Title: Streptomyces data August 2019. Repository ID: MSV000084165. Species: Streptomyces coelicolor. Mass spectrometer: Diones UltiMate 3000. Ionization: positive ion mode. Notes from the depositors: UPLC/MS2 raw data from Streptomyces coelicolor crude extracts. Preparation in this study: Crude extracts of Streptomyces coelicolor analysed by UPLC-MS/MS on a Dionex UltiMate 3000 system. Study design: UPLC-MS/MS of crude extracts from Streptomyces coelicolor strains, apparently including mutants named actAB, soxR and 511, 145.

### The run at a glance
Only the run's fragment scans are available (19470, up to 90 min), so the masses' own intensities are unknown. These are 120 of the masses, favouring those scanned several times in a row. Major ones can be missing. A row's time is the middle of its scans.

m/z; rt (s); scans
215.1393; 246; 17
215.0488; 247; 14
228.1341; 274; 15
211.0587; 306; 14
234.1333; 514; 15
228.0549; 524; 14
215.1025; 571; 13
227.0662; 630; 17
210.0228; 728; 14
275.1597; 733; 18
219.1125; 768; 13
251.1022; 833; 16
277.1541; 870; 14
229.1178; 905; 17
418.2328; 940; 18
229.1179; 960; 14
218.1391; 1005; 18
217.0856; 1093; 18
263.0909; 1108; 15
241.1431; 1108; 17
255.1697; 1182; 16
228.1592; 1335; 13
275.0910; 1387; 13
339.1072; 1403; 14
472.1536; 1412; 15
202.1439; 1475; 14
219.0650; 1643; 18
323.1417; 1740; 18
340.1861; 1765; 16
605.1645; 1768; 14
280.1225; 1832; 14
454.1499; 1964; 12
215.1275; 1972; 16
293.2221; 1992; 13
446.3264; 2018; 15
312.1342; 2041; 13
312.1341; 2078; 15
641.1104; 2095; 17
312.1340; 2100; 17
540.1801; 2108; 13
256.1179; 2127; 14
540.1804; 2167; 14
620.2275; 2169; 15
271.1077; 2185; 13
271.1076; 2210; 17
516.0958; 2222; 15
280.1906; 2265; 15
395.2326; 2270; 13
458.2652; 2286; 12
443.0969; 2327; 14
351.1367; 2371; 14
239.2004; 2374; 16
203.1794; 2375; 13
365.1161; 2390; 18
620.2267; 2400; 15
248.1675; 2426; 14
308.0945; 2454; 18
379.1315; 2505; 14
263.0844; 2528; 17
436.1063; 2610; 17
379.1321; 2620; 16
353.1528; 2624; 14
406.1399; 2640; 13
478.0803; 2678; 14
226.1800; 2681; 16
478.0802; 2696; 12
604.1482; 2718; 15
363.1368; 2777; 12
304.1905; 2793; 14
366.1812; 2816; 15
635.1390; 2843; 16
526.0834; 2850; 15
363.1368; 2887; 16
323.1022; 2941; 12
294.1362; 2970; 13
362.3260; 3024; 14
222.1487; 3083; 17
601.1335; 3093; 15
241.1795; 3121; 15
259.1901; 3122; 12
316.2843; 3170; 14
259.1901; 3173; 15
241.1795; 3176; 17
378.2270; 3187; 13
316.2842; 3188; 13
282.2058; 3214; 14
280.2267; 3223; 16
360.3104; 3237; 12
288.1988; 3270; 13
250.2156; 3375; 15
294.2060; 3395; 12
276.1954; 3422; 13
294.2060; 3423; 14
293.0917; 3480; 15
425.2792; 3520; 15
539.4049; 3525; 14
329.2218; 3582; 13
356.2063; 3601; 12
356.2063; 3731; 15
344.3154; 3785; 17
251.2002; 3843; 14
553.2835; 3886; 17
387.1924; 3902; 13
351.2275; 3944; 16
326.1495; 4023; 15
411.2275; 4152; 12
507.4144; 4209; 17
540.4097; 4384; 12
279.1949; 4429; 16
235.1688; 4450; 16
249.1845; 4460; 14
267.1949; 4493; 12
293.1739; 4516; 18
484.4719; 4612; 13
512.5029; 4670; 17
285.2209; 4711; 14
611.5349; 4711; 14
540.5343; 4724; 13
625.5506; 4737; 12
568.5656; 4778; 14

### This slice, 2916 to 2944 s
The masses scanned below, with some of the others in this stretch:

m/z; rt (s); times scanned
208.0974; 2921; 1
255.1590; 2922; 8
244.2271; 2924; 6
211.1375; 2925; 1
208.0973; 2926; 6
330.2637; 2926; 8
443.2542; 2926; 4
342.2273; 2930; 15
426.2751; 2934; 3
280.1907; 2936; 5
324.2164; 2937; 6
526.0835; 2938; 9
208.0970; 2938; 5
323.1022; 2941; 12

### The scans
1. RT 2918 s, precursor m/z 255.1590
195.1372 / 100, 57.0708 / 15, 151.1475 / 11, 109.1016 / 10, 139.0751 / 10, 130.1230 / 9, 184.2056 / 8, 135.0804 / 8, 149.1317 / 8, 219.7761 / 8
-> C14H23O4+; most likely C14H22O4 as [M+H]+. No structure assigned.
Annotated peaks: 195.1372 C12H19O2+ | 151.1475 C11H19+ | 149.1317 C11H17+ | 139.0751 C8H11O2+ | 135.0804 C9H11O+ | 109.1016 C8H13+ | 57.0708 C4H9+

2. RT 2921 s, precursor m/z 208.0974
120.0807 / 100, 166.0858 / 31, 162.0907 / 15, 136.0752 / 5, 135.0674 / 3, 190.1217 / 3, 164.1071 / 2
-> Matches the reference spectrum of N-acetylphenylalanine. Formula C11H13NO3, ion [M+H]+, structure CC(=O)NC(Cc1ccccc1)C(=O)O.
Annotated peaks: 166.0858 C9H12NO2+ | 162.0907 C10H12NO+ | 120.0807 C8H10N+ phenylalanine immonium

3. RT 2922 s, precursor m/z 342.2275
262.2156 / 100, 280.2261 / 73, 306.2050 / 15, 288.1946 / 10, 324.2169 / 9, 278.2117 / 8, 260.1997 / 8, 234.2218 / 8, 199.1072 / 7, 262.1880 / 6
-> C18H32NO5+; most likely C18H31NO5 as [M+H]+. No structure assigned.
Annotated peaks: 324.2169 C18H30NO4+ | 306.2050 C18H28NO3+ | 288.1946 C18H26NO2+ | 280.2261 C17H30NO2+ | 278.2117 C17H28NO2+ | 262.2156 C17H28NO+ | 260.1997 C17H26NO+ | 234.2218 C16H28N+

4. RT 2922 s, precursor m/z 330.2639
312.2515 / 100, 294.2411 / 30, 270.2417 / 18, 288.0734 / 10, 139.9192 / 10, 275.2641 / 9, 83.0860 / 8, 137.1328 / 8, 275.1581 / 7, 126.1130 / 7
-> The ion is C18H36NO4+.
Annotated peaks: 312.2515 C18H34NO3+ | 294.2411 C18H32NO2+ | 270.2417 C16H32NO2+ | 137.1328 C10H17+ | 83.0860 C6H11+

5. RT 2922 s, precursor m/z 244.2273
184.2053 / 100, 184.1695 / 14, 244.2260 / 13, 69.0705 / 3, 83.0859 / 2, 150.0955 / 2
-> C14H30NO2+; most likely C14H29NO2 as [M+H]+. No structure assigned.
Chance of each structure for C14H29NO2 [M+H]+: 3-aminotetradecanoic acid, CCCCCCCCCCCC(N)CC(=O)O (0.08) | Clavaminol f, CCCCCCCCCC(OC(C)=O)C(C)N (0.03) | something else (0.89)
Annotated peaks: 244.2260 precursor | 184.2053 C12H26N+ | 184.1695 C11H22NO+

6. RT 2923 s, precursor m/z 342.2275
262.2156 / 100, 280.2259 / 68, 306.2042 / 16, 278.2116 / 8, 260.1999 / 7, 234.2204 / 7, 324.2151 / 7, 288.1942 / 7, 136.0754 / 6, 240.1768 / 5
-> C18H32NO5+; most likely C18H31NO5 as [M+H]+. No structure assigned.
Annotated peaks: 324.2151 C18H30NO4+ | 306.2042 C18H28NO3+ | 288.1942 C18H26NO2+ | 280.2259 C17H30NO2+ | 278.2116 C17H28NO2+ | 262.2156 C17H28NO+ | 260.1999 C17H26NO+ | 234.2204 C16H28N+ | 136.0754 C8H10NO+

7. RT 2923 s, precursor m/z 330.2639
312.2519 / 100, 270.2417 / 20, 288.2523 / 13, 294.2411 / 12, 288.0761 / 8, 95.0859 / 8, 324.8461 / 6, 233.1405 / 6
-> C18H36NO4+; most likely C18H35NO4 as [M+H]+. No structure assigned.
Chance of each structure for C18H35NO4 [M+H]+: CCC(O)CCCCCCCC1CCC(O)C(COC(C)=O)N1 (in silico) (0.07) | CC1NC(CCCCCCCCCC(O)CC(=O)O)CCC1O (0.03) | something else (0.90)
Annotated peaks: 312.2519 C18H34NO3+ | 294.2411 C18H32NO2+ | 288.2523 C16H34NO3+ | 270.2417 C16H32NO2+ | 95.0859 C7H11+

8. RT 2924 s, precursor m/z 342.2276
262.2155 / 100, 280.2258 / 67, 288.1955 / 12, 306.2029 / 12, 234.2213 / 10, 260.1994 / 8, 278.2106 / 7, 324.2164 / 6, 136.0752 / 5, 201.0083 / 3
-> C18H32NO5+; most likely C18H31NO5 as [M+H]+. No structure assigned.
Annotated peaks: 324.2164 C18H30NO4+ | 288.1955 C18H26NO2+ | 280.2258 C17H30NO2+ | 278.2106 C17H28NO2+ | 262.2155 C17H28NO+ | 260.1994 C17H26NO+ | 234.2213 C16H28N+ | 136.0752 C8H10NO+

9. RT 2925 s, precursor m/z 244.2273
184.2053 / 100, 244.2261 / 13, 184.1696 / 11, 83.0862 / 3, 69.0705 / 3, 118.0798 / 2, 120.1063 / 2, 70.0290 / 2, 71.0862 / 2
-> C14H30NO2+; most likely C14H29NO2 as [M+H]+. No structure assigned.
Chance of each structure for C14H29NO2 [M+H]+: 3-aminotetradecanoic acid, CCCCCCCCCCCC(N)CC(=O)O (0.08) | Clavaminol f, CCCCCCCCCC(OC(C)=O)C(C)N (0.03) | something else (0.89)
Annotated peaks: 244.2261 precursor | 184.2053 C12H26N+ | 184.1696 C11H22NO+

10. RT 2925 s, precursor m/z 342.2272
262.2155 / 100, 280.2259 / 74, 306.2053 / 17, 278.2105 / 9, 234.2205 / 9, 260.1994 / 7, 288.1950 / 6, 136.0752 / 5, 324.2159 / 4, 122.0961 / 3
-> C18H32NO5+; most likely C18H31NO5 as [M+H]+. No structure assigned.
Annotated peaks: 306.2053 C18H28NO3+ | 288.1950 C18H26NO2+ | 280.2259 C17H30NO2+ | 278.2105 C17H28NO2+ | 262.2155 C17H28NO+ | 260.1994 C17H26NO+ | 234.2205 C16H28N+ | 136.0752 C8H10NO+

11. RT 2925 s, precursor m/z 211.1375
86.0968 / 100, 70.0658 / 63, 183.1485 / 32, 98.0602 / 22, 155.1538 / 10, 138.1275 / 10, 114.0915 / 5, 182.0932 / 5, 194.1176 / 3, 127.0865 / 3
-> By mass alone: 138.1275 C9H16N+.

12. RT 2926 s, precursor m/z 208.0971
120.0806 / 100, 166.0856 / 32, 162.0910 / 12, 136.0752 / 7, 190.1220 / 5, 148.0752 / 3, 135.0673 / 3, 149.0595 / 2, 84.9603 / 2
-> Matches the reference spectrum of N-acetylphenylalanine. Formula C11H13NO3, ion [M+H]+, structure CC(=O)NC(Cc1ccccc1)C(=O)O.
Annotated peaks: 166.0856 C9H12NO2+ | 162.0910 C10H12NO+ | 149.0595 C9H9O2+ (*C(Cc1ccccc1)C(=O)O) | 120.0806 C8H10N+ phenylalanine immonium

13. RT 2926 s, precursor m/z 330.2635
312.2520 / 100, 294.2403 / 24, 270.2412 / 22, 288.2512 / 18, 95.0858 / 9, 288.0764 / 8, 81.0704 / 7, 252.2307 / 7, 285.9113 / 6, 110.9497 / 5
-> C18H36NO4+; most likely C18H35NO4 as [M+H]+. No structure assigned.
Annotated peaks: 312.2520 C18H34NO3+ | 294.2403 C18H32NO2+ | 288.2512 C16H34NO3+ | 270.2412 C16H32NO2+ | 252.2307 C16H30NO+ | 95.0858 C7H11+ | 81.0704 C6H9+

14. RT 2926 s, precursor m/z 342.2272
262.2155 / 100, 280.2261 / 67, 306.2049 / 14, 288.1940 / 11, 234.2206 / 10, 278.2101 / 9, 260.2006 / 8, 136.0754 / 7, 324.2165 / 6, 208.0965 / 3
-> C18H32NO5+; most likely C18H31NO5 as [M+H]+. No structure assigned.
Annotated peaks: 324.2165 C18H30NO4+ | 306.2049 C18H28NO3+ | 288.1940 C18H26NO2+ | 280.2261 C17H30NO2+ | 278.2101 C17H28NO2+ | 262.2155 C17H28NO+ | 260.2006 C17H26NO+ | 234.2206 C16H28N+ | 136.0754 C8H10NO+

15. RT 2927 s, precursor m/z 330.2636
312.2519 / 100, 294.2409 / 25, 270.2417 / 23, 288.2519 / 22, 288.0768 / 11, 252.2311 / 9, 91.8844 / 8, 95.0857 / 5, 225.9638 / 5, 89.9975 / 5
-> C18H36NO4+; most likely C18H35NO4 as [M+H]+. No structure assigned.
Annotated peaks: 312.2519 C18H34NO3+ | 294.2409 C18H32NO2+ | 288.2519 C16H34NO3+ | 270.2417 C16H32NO2+ | 252.2311 C16H30NO+ | 95.0857 C7H11+

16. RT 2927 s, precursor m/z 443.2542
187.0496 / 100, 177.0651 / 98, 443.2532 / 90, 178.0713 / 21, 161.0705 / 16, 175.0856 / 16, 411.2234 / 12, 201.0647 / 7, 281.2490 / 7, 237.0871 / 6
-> Ranked ion formulas (unconfirmed): C25H35N2O5+, score 0.44.

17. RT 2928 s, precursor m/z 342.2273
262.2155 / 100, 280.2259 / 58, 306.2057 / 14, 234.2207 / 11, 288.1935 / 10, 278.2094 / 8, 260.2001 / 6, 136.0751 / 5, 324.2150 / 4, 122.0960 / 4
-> C18H32NO5+; most likely C18H31NO5 as [M+H]+. No structure assigned.
Annotated peaks: 306.2057 C18H28NO3+ | 288.1935 C18H26NO2+ | 280.2259 C17H30NO2+ | 278.2094 C17H28NO2+ | 262.2155 C17H28NO+ | 260.2001 C17H26NO+ | 234.2207 C16H28N+ | 136.0751 C8H10NO+

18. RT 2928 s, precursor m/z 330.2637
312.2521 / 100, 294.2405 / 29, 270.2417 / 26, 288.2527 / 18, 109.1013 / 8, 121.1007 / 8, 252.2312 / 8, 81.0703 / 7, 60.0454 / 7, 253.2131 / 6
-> C18H36NO4+; most likely C18H35NO4 as [M+H]+. No structure assigned.
Annotated peaks: 312.2521 C18H34NO3+ | 294.2405 C18H32NO2+ | 288.2527 C16H34NO3+ | 270.2417 C16H32NO2+ | 252.2312 C16H30NO+ | 121.1007 C9H13+ | 109.1013 C8H13+ | 81.0703 C6H9+

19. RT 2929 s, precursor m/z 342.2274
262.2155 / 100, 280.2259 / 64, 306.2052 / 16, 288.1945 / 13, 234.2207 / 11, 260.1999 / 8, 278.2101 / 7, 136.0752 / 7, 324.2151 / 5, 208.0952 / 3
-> C18H32NO5+; most likely C18H31NO5 as [M+H]+. No structure assigned.
Annotated peaks: 324.2151 C18H30NO4+ | 306.2052 C18H28NO3+ | 288.1945 C18H26NO2+ | 280.2259 C17H30NO2+ | 278.2101 C17H28NO2+ | 262.2155 C17H28NO+ | 260.1999 C17H26NO+ | 234.2207 C16H28N+ | 136.0752 C8H10NO+

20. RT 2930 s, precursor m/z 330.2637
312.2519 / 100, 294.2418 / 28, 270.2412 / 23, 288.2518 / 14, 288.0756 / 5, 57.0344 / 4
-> The ion is C18H36NO4+.
Annotated peaks: 312.2519 C18H34NO3+ | 294.2418 C18H32NO2+ | 288.2518 C16H34NO3+ | 270.2412 C16H32NO2+ | 57.0344 C3H5O+

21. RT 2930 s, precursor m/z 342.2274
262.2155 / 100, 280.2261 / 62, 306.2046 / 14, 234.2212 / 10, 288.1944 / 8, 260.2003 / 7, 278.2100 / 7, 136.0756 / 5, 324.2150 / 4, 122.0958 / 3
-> C18H32NO5+; most likely C18H31NO5 as [M+H]+. No structure assigned.
Annotated peaks: 306.2046 C18H28NO3+ | 288.1944 C18H26NO2+ | 280.2261 C17H30NO2+ | 278.2100 C17H28NO2+ | 262.2155 C17H28NO+ | 260.2003 C17H26NO+ | 234.2212 C16H28N+ | 136.0756 C8H10NO+

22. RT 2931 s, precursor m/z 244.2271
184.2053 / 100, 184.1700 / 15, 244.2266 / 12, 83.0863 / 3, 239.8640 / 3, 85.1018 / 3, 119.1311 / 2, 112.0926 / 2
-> C14H30NO2+; most likely C14H29NO2 as [M+H]+. No structure assigned.
Chance of each structure for C14H29NO2 [M+H]+: 3-aminotetradecanoic acid, CCCCCCCCCCCC(N)CC(=O)O (0.08) | Clavaminol f, CCCCCCCCCC(OC(C)=O)C(C)N (0.03) | something else (0.89)
Annotated peaks: 244.2266 precursor | 184.2053 C12H26N+ | 184.1700 C11H22NO+

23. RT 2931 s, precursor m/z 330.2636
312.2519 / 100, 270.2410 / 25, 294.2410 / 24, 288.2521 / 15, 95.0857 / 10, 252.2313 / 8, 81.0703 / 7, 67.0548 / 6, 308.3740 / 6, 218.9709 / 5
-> C18H36NO4+; most likely C18H35NO4 as [M+H]+. No structure assigned.
Annotated peaks: 312.2519 C18H34NO3+ | 294.2410 C18H32NO2+ | 288.2521 C16H34NO3+ | 270.2410 C16H32NO2+ | 252.2313 C16H30NO+ | 95.0857 C7H11+ | 81.0703 C6H9+ | 67.0548 C5H7+

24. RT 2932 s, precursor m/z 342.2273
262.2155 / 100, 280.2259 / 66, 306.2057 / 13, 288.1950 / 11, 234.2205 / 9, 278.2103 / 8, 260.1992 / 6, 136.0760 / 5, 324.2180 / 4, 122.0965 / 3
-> C18H32NO5+; most likely C18H31NO5 as [M+H]+. No structure assigned.
Annotated peaks: 306.2057 C18H28NO3+ | 288.1950 C18H26NO2+ | 280.2259 C17H30NO2+ | 278.2103 C17H28NO2+ | 262.2155 C17H28NO+ | 260.1992 C17H26NO+ | 234.2205 C16H28N+ | 136.0760 C8H10NO+

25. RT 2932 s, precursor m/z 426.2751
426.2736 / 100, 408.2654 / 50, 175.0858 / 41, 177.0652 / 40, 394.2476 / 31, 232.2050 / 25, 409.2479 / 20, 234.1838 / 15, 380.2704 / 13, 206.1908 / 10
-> Ion C25H36N3O3+; neutral C25H35N3O3, RDBE 10; structure open.
Annotated peaks: 426.2736 precursor | 409.2479 C25H33N2O3+ | 408.2654 C25H34N3O2+ | 394.2476 C24H32N3O2+ | 380.2704 C24H34N3O+ | 234.1838 C15H24NO+ | 232.2050 C16H26N+ | 206.1908 C14H24N+ | 177.0652 C9H9N2O2+ | 175.0858 C10H11N2O+

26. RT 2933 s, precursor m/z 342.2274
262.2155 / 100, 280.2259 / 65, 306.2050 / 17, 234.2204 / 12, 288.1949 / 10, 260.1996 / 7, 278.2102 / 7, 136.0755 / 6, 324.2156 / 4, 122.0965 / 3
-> C18H32NO5+; most likely C18H31NO5 as [M+H]+. No structure assigned.
Annotated peaks: 306.2050 C18H28NO3+ | 288.1949 C18H26NO2+ | 280.2259 C17H30NO2+ | 278.2102 C17H28NO2+ | 262.2155 C17H28NO+ | 260.1996 C17H26NO+ | 234.2204 C16H28N+ | 136.0755 C8H10NO+

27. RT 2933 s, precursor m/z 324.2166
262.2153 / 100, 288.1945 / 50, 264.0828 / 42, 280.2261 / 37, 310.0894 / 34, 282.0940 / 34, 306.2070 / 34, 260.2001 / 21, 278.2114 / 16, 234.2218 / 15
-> C18H30NO4+; most likely C18H29NO4 as [M+H]+. No structure assigned.
Annotated peaks: 306.2070 C18H28NO3+ | 288.1945 C18H26NO2+ | 280.2261 C17H30NO2+ | 278.2114 C17H28NO2+ | 262.2153 C17H28NO+ | 260.2001 C17H26NO+ | 234.2218 C16H28N+

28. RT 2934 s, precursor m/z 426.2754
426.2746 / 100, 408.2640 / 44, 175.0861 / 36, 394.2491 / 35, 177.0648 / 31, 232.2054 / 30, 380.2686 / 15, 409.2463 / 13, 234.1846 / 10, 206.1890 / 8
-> Best formula C25H35N3O3 as [M+H]+; not identified further.
Annotated peaks: 426.2746 precursor | 409.2463 C25H33N2O3+ | 408.2640 C25H34N3O2+ | 394.2491 C24H32N3O2+ | 380.2686 C24H34N3O+ | 234.1846 C15H24NO+ | 232.2054 C16H26N+ | 206.1890 C14H24N+ | 177.0648 C9H9N2O2+ | 175.0861 C10H11N2O+

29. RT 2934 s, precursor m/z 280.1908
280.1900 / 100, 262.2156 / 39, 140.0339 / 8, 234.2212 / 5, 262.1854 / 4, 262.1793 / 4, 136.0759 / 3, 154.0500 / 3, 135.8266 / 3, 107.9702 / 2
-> Ion formula probably C16H26NO3+.

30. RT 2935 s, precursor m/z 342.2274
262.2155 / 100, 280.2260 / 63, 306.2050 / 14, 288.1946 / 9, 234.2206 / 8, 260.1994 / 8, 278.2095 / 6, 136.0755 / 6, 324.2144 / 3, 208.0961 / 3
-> C18H32NO5+; most likely C18H31NO5 as [M+H]+. No structure assigned.
Annotated peaks: 306.2050 C18H28NO3+ | 288.1946 C18H26NO2+ | 280.2260 C17H30NO2+ | 278.2095 C17H28NO2+ | 262.2155 C17H28NO+ | 260.1994 C17H26NO+ | 234.2206 C16H28N+ | 136.0755 C8H10NO+

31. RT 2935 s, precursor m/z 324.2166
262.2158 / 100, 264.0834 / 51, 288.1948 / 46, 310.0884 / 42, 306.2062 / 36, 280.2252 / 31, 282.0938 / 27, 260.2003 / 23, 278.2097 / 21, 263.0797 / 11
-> C18H30NO4+; most likely C18H29NO4 as [M+H]+. No structure assigned.
Annotated peaks: 306.2062 C18H28NO3+ | 288.1948 C18H26NO2+ | 280.2252 C17H30NO2+ | 278.2097 C17H28NO2+ | 262.2158 C17H28NO+ | 260.2003 C17H26NO+

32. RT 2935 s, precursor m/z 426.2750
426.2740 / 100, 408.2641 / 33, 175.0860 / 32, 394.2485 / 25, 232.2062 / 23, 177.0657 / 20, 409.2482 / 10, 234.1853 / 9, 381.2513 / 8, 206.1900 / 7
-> Formula only (level 4): C25H35N3O3, [M+H]+.
Annotated peaks: 426.2740 precursor | 409.2482 C25H33N2O3+ | 408.2641 C25H34N3O2+ | 394.2485 C24H32N3O2+ | 381.2513 C24H33N2O2+ | 234.1853 C15H24NO+ | 232.2062 C16H26N+ | 206.1900 C14H24N+ | 177.0657 C9H9N2O2+ | 175.0860 C10H11N2O+

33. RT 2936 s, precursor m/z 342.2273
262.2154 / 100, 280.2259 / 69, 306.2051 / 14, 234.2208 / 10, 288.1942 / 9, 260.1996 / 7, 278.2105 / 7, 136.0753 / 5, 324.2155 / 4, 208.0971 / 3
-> C18H32NO5+; most likely C18H31NO5 as [M+H]+. No structure assigned.
Annotated peaks: 306.2051 C18H28NO3+ | 288.1942 C18H26NO2+ | 280.2259 C17H30NO2+ | 278.2105 C17H28NO2+ | 262.2154 C17H28NO+ | 260.1996 C17H26NO+ | 234.2208 C16H28N+ | 136.0753 C8H10NO+

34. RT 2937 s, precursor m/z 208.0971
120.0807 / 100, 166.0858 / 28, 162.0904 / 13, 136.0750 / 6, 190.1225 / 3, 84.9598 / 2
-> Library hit: N-acetylphenylalanine; C11H13NO3; [M+H]+; CC(=O)NC(Cc1ccccc1)C(=O)O. Stereochemistry is not determined.
Annotated peaks: 166.0858 C9H12NO2+ | 162.0904 C10H12NO+ | 120.0807 C8H10N+ phenylalanine immonium

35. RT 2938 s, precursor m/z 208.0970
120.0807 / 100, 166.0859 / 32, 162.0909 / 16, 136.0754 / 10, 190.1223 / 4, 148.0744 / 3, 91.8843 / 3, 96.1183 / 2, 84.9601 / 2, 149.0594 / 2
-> N-acetylphenylalanine, C11H13NO3, [M+H]+, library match (level 2). SMILES c1ccccc1CC(NC(C)=O)C(=O)O.
Annotated peaks: 166.0859 C9H12NO2+ | 162.0909 C10H12NO+ | 149.0594 C9H9O2+ (*C(Cc1ccccc1)C(=O)O) | 120.0807 C8H10N+ phenylalanine immonium

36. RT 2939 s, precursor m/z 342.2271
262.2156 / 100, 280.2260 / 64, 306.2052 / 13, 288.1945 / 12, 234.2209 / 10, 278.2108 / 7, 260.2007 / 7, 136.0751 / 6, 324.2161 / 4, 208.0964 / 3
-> C18H32NO5+; most likely C18H31NO5 as [M+H]+. No structure assigned.
Annotated peaks: 324.2161 C18H30NO4+ | 306.2052 C18H28NO3+ | 288.1945 C18H26NO2+ | 280.2260 C17H30NO2+ | 278.2108 C17H28NO2+ | 262.2156 C17H28NO+ | 260.2007 C17H26NO+ | 234.2209 C16H28N+ | 136.0751 C8H10NO+

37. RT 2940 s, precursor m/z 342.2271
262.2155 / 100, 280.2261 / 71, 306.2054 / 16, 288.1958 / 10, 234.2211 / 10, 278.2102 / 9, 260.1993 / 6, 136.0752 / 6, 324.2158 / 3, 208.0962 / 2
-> C18H32NO5+; most likely C18H31NO5 as [M+H]+. No structure assigned.
Annotated peaks: 306.2054 C18H28NO3+ | 288.1958 C18H26NO2+ | 280.2261 C17H30NO2+ | 278.2102 C17H28NO2+ | 262.2155 C17H28NO+ | 260.1993 C17H26NO+ | 234.2211 C16H28N+ | 136.0752 C8H10NO+

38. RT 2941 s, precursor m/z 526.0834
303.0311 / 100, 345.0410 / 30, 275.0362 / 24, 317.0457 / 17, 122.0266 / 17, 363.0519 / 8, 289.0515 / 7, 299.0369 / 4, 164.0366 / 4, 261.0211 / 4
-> Ion formula probably C22H24NO10S2+.
Annotated peaks: 303.0311 C15H11O5S+ | 299.0369 C16H11O4S+ | 289.0515 C15H13O4S+ | 275.0362 C14H11O4S+ | 122.0266 C3H8NO2S+

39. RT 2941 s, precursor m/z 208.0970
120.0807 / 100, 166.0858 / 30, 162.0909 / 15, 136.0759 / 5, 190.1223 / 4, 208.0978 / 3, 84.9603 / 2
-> Level 2: N-acetylphenylalanine | C11H13NO3 | [M+H]+ | CC(=O)NC(Cc1ccccc1)C(=O)O No standard was run, so an isomer is possible.
Annotated peaks: 208.0978 precursor | 166.0858 C9H12NO2+ | 162.0909 C10H12NO+ | 120.0807 C8H10N+ phenylalanine immonium

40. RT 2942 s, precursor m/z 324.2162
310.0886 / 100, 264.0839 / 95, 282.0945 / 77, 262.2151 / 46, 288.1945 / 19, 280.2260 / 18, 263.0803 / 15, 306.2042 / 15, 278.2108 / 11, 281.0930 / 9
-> C18H30NO4+; most likely C18H29NO4 as [M+H]+. No structure assigned. Much of the strong signal is not assigned to this ion.

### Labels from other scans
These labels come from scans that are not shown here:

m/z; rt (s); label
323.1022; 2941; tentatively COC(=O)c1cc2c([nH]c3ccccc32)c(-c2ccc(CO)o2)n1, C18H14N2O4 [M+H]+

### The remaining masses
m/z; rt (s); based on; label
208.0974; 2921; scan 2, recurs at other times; putatively N-acetylphenylalanine, C11H13NO3 [M+H]+ (perhaps background, or a peak's tail)
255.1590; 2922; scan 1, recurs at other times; probably C14H22O4 [M+H]+ (perhaps background, or a peak's tail)
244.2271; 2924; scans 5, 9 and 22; probably C14H29NO2 [M+H]+
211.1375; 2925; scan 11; not assigned
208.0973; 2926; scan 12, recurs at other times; putatively N-acetylphenylalanine, C11H13NO3 [M+H]+ (perhaps background, or a peak's tail)
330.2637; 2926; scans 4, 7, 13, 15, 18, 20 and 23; probably C18H35NO4 [M+H]+
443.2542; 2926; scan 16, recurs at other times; not assigned (perhaps background, or a peak's tail)
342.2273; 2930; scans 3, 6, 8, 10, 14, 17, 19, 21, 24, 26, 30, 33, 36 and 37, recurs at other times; probably C18H31NO5 [M+H]+ (perhaps background, or a peak's tail)
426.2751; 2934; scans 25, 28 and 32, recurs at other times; probably C25H35N3O3 [M+H]+ (perhaps background, or a peak's tail)
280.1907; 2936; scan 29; tentatively C16H26NO3+
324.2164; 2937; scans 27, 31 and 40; probably C18H29NO4 [M+H]+
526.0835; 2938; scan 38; tentatively C22H24NO10S2+
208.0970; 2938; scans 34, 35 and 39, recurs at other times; putatively N-acetylphenylalanine, C11H13NO3 [M+H]+ (perhaps background, or a peak's tail)